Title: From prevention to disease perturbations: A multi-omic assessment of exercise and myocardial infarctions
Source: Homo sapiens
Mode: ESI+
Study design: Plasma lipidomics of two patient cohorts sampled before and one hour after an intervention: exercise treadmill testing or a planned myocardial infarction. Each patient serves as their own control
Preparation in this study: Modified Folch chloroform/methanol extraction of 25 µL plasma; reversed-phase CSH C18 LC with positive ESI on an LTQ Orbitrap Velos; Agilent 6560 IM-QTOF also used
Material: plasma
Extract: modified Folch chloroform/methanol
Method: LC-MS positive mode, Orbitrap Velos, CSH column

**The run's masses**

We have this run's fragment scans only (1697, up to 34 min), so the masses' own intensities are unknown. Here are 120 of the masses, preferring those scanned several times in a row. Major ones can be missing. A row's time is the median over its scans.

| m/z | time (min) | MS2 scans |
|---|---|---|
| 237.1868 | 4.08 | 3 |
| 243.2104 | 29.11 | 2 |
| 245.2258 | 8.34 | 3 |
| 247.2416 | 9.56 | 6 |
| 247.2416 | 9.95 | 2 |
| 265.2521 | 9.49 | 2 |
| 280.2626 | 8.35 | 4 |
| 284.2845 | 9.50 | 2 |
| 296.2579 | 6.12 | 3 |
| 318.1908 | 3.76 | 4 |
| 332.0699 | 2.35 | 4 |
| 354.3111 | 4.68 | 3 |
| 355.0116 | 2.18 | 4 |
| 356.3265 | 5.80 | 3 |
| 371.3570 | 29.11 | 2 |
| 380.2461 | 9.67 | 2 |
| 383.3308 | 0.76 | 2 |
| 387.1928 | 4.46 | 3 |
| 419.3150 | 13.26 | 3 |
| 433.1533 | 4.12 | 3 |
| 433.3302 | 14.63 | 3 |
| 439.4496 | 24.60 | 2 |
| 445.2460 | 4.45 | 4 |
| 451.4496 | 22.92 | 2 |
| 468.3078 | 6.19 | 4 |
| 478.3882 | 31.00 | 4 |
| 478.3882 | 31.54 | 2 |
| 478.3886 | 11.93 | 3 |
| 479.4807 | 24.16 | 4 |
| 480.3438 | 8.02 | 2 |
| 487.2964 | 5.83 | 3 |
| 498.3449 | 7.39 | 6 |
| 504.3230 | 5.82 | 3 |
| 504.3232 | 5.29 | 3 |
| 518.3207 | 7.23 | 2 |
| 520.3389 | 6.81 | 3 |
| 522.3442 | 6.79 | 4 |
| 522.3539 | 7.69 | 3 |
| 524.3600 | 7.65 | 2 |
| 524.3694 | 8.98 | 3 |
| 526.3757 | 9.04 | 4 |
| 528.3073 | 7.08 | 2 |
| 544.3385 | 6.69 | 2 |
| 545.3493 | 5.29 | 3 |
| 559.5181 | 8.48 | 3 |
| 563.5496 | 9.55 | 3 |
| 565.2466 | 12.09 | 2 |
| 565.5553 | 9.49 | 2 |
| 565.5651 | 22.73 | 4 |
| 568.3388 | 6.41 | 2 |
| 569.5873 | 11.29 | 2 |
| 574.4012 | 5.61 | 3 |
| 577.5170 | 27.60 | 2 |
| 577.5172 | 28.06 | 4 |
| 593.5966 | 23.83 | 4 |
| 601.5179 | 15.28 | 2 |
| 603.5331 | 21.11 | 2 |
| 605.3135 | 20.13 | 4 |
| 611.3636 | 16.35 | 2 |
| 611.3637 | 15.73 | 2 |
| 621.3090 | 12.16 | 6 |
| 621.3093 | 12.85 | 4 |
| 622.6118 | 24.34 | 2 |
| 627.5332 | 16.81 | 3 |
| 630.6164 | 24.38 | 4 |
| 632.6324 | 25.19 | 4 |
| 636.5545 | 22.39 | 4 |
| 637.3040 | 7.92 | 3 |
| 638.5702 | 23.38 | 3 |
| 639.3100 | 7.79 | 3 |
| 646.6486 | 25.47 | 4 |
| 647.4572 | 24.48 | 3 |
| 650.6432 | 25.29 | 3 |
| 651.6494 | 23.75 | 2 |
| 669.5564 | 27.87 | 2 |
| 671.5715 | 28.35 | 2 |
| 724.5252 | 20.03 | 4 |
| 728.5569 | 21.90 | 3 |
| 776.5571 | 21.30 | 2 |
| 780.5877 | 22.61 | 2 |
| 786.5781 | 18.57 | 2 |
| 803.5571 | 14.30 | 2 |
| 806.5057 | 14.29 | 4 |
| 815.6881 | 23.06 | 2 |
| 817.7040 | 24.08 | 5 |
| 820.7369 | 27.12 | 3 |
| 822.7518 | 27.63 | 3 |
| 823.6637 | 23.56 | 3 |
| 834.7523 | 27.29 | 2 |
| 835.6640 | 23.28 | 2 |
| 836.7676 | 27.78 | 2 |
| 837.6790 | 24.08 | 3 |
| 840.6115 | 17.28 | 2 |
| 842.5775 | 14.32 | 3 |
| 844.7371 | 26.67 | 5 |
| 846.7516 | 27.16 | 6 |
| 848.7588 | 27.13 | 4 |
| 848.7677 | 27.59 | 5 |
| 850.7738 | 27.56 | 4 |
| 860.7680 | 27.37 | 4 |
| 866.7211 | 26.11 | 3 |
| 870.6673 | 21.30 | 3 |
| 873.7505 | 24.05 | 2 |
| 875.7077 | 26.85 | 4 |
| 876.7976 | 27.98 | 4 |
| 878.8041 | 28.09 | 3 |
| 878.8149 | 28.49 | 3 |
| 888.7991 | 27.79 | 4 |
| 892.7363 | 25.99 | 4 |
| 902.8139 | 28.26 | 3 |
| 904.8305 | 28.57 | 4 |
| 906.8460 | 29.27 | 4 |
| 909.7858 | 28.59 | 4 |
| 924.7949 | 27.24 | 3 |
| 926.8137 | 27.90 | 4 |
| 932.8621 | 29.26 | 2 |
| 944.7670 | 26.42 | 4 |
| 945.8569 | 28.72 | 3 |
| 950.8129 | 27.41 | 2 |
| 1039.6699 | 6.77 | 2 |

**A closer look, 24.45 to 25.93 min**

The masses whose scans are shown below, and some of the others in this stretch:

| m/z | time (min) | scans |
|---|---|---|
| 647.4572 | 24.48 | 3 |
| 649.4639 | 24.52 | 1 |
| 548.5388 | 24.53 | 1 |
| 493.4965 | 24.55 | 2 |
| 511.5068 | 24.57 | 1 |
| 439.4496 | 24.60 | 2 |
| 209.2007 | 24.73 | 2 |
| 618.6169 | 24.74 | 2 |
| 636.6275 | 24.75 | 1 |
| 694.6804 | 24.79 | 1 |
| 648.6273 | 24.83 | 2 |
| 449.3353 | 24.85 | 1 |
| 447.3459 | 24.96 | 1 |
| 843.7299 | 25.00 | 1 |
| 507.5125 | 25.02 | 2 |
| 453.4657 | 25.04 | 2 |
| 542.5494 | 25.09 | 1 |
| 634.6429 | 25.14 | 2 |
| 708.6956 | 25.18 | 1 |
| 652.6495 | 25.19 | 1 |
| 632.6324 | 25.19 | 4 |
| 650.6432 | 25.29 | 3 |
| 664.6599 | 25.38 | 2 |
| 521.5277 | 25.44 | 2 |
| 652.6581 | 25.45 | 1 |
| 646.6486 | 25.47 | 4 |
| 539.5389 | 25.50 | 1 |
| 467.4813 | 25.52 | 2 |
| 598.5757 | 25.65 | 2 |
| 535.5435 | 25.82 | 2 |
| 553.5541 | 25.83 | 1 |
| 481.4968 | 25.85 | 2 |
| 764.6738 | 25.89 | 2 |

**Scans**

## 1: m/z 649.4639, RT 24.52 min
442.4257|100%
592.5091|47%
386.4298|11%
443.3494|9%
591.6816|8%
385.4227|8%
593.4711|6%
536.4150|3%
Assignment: The ion is C42H64O3P+. What was isolated is the M+2 isotope of that ion.

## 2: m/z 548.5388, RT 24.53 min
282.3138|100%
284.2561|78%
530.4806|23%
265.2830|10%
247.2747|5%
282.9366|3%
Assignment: Ion formula probably C36H70NO2+. This scan alone may not settle the call.

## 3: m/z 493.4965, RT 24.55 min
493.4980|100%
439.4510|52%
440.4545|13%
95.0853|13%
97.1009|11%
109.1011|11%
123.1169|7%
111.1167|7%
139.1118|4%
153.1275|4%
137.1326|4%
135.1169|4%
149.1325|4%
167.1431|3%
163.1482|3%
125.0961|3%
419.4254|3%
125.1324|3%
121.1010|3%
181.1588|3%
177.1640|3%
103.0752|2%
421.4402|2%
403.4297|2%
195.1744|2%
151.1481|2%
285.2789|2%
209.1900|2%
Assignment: Ion formula probably C33H65O2+. This scan alone may not settle the call.
Annotated peaks: 493.4980 C33H65O2+ (precursor); 439.4510 C29H59O2+ (loss of C4H6); 421.4402 C29H57O+ (loss of C4H8O); 419.4254 C29H55O+ (loss of C4H10O); 181.1588 C12H21O+; 177.1640 C13H21+; 167.1431 C11H19O+; 163.1482 C12H19+; 153.1275 C10H17O+; 149.1325 C11H17+; 139.1118 C9H15O+; 137.1326 C10H17+; 135.1169 C10H15+; 125.1324 C9H17+; 125.0961 C8H13O+; 123.1169 C9H15+; 121.1010 C9H13+; 111.1167 C8H15+; 109.1011 C8H13+; 103.0752 C5H11O2+; 97.1009 C7H13+; 95.0853 C7H11+

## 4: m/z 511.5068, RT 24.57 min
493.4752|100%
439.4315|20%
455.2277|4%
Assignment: Ion formula probably C33H67O3+. This scan alone may not settle the call. Some main peaks are unassigned, so the spectrum may be mixed.

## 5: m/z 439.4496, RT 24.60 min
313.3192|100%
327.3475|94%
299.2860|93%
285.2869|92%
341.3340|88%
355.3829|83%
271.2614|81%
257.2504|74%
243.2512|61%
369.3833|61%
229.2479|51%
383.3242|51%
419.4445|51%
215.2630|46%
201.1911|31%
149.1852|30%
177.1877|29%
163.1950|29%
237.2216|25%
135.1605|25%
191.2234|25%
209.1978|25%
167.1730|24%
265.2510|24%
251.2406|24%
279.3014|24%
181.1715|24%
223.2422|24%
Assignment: The ion is C29H59O2+. This scan alone may not settle the call. Some main peaks are unassigned, so the spectrum may be mixed.

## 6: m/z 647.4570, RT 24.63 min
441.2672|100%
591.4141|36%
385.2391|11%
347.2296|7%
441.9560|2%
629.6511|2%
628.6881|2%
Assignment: The ion is C42H64O3P+. This scan alone may not settle the call.

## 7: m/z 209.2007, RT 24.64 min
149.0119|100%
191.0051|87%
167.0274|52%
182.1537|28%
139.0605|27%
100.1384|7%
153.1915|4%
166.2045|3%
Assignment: The ion is C13H25N2+. This scan alone may not settle the call. Some main peaks are unassigned, so the spectrum may be mixed.

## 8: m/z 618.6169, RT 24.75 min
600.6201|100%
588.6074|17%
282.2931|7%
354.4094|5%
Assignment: Likely inorganic or metal-containing ion.

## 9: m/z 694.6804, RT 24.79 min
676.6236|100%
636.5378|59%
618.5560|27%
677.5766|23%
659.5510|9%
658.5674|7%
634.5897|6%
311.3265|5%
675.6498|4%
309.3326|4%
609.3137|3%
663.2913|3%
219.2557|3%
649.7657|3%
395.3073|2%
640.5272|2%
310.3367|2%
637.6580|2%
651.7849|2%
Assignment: Likely inorganic or metal-containing ion.

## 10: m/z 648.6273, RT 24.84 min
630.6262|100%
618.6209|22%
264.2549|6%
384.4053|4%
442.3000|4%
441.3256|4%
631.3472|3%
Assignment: Ion formula probably C42H82NO3+.

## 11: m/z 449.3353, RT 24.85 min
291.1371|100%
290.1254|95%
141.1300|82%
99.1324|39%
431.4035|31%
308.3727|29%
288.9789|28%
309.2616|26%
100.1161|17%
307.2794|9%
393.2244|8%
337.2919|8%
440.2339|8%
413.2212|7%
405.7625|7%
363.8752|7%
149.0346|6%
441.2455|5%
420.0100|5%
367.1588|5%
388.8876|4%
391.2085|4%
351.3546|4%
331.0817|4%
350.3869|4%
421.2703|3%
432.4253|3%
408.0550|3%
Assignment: Ion formula probably C26H45N2O4+. This scan alone may not settle the call. Some main peaks are unassigned, so the spectrum may be mixed.

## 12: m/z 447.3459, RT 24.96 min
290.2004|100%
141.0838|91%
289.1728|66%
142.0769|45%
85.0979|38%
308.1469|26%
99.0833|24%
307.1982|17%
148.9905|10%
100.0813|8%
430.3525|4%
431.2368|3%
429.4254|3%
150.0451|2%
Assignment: Ion formula probably C28H47O4+. This scan alone may not settle the call. Some main peaks are unassigned, so the spectrum may be mixed.

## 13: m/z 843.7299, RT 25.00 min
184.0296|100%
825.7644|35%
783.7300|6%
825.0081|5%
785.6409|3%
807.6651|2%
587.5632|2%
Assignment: The ion is C49H100N2O6P+. This scan alone may not settle the call.

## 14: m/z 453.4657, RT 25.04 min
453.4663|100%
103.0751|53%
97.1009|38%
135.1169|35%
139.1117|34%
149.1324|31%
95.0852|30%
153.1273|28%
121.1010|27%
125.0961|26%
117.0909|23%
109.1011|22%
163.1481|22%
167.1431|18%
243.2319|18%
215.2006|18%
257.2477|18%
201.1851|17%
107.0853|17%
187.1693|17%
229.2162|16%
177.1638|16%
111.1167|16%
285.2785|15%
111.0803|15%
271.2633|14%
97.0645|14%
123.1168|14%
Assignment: Ion formula probably C30H61O2+. Class: Fatty Acyls.
Annotated peaks: 453.4663 C30H61O2+ (precursor); 285.2785 C18H37O2+; 271.2633 C17H35O2+; 257.2477 C16H33O2+; 243.2319 C15H31O2+; 229.2162 C14H29O2+; 215.2006 C13H27O2+; 201.1851 C12H25O2+; 187.1693 C11H23O2+; 177.1638 C13H21+; 167.1431 C11H19O+; 163.1481 C12H19+; 153.1273 C10H17O+; 149.1324 C11H17+; 139.1117 C9H15O+; 135.1169 C10H15+; 125.0961 C8H13O+; 123.1168 C9H15+; 121.1010 C9H13+; 117.0909 C6H13O2+; 111.1167 C8H15+; 111.0803 C7H11O+; 109.1011 C8H13+; 107.0853 C8H11+; 103.0751 C5H11O2+; 97.1009 C7H13+; 97.0645 C6H9O+; 95.0852 C7H11+

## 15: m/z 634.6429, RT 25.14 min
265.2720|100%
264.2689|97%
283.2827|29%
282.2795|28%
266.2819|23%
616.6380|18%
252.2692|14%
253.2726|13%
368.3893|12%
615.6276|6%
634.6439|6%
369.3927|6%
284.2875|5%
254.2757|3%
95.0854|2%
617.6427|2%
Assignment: Likely inorganic or metal-containing ion. This scan alone may not settle the call.

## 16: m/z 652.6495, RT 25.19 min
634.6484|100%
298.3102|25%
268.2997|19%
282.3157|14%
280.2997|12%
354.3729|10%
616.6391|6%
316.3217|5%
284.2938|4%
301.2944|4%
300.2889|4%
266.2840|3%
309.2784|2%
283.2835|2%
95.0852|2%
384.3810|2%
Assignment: Ion formula probably C42H84NO3+. What was isolated is the M+2 isotope of that ion.

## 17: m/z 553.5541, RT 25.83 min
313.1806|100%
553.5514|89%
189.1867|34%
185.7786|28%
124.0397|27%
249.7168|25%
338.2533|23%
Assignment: Ion formula probably C36H73O3+. Another ion of the same compound would help confirm this.

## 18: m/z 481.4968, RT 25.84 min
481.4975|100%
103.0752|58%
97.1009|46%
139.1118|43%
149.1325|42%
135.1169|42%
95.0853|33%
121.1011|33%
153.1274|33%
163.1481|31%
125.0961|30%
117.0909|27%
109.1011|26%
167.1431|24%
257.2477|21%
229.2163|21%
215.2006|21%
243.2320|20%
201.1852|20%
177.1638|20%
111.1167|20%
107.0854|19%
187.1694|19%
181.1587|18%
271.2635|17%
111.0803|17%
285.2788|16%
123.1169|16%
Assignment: Ion formula probably C32H65O2+. Class: Fatty Acyls.
Annotated peaks: 481.4975 C32H65O2+ (precursor); 285.2788 C18H37O2+; 271.2635 C17H35O2+; 257.2477 C16H33O2+; 243.2320 C15H31O2+; 229.2163 C14H29O2+; 215.2006 C13H27O2+; 201.1852 C12H25O2+; 187.1694 C11H23O2+; 181.1587 C12H21O+; 177.1638 C13H21+; 167.1431 C11H19O+; 163.1481 C12H19+; 153.1274 C10H17O+; 149.1325 C11H17+; 139.1118 C9H15O+; 135.1169 C10H15+; 125.0961 C8H13O+; 123.1169 C9H15+; 121.1011 C9H13+; 117.0909 C6H13O2+; 111.1167 C8H15+; 111.0803 C7H11O+; 109.1011 C8H13+; 107.0854 C8H11+; 103.0752 C5H11O2+; 97.1009 C7H13+; 95.0853 C7H11+

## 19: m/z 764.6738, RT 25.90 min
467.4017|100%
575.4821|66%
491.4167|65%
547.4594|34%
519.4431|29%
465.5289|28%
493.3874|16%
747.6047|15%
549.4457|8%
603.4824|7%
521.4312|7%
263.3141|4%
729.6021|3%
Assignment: The ion is C47H90NO6+. This scan alone may not settle the call. Some main peaks are unassigned, so the spectrum may be mixed.

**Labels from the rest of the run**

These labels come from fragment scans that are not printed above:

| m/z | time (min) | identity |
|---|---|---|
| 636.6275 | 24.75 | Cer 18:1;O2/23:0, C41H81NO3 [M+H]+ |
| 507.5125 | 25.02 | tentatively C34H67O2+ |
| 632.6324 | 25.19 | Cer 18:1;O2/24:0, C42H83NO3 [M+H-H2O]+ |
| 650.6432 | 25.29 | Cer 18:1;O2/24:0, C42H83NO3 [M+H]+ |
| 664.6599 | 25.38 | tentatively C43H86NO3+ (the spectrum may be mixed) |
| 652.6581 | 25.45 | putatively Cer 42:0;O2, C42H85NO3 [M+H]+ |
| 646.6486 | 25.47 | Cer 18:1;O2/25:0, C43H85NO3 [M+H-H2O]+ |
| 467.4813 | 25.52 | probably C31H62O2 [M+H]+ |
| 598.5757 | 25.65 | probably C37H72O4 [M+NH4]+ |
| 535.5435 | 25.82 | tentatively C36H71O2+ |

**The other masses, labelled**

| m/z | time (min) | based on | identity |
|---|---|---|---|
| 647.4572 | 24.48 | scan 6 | probably C42H64O3P+ |
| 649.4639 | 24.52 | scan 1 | perhaps an isotope peak of C42H64O3P+ |
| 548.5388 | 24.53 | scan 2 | tentatively C36H70NO2+ |
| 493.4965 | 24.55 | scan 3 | tentatively C33H65O2+ |
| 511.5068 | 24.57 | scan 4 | tentatively C33H67O3+ (the spectrum may be mixed) |
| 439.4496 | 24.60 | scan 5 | probably C29H59O2+ (the spectrum may be mixed) |
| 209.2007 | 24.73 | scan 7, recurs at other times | probably C13H25N2+ (the spectrum may be mixed) (perhaps background, or a peak's tail) |
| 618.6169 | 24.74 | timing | probably [M+H-H2O]+ of the molecule that gives 636.6275 (Cer 18:1;O2/23:0) |
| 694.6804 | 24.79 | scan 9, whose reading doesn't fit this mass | no label |
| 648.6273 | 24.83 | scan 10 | tentatively C42H82NO3+ |
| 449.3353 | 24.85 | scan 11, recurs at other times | tentatively C26H45N2O4+ (the spectrum may be mixed) (perhaps background, or a peak's tail) |
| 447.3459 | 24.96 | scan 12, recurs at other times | tentatively C28H47O4+ (the spectrum may be mixed) (perhaps background, or a peak's tail) |
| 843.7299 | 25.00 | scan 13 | probably C49H100N2O6P+ |
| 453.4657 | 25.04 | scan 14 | tentatively C30H61O2+ |
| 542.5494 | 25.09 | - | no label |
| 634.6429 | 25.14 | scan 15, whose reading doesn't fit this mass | no label |
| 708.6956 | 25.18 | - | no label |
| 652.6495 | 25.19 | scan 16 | perhaps an isotope peak of C42H84NO3+ |
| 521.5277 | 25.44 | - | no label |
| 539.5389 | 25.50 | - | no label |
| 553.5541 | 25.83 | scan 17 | tentatively C36H73O3+ |
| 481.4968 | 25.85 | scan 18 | tentatively C32H65O2+ |
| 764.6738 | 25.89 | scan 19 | probably C47H90NO6+ (the spectrum may be mixed) |

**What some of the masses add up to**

- At 24.75 min, 2 masses probably come from one molecule, Cer 18:1;O2/23:0 (C41H81NO3): 636.6275 [M+H]+ and 618.6169 [M+H-H2O]+.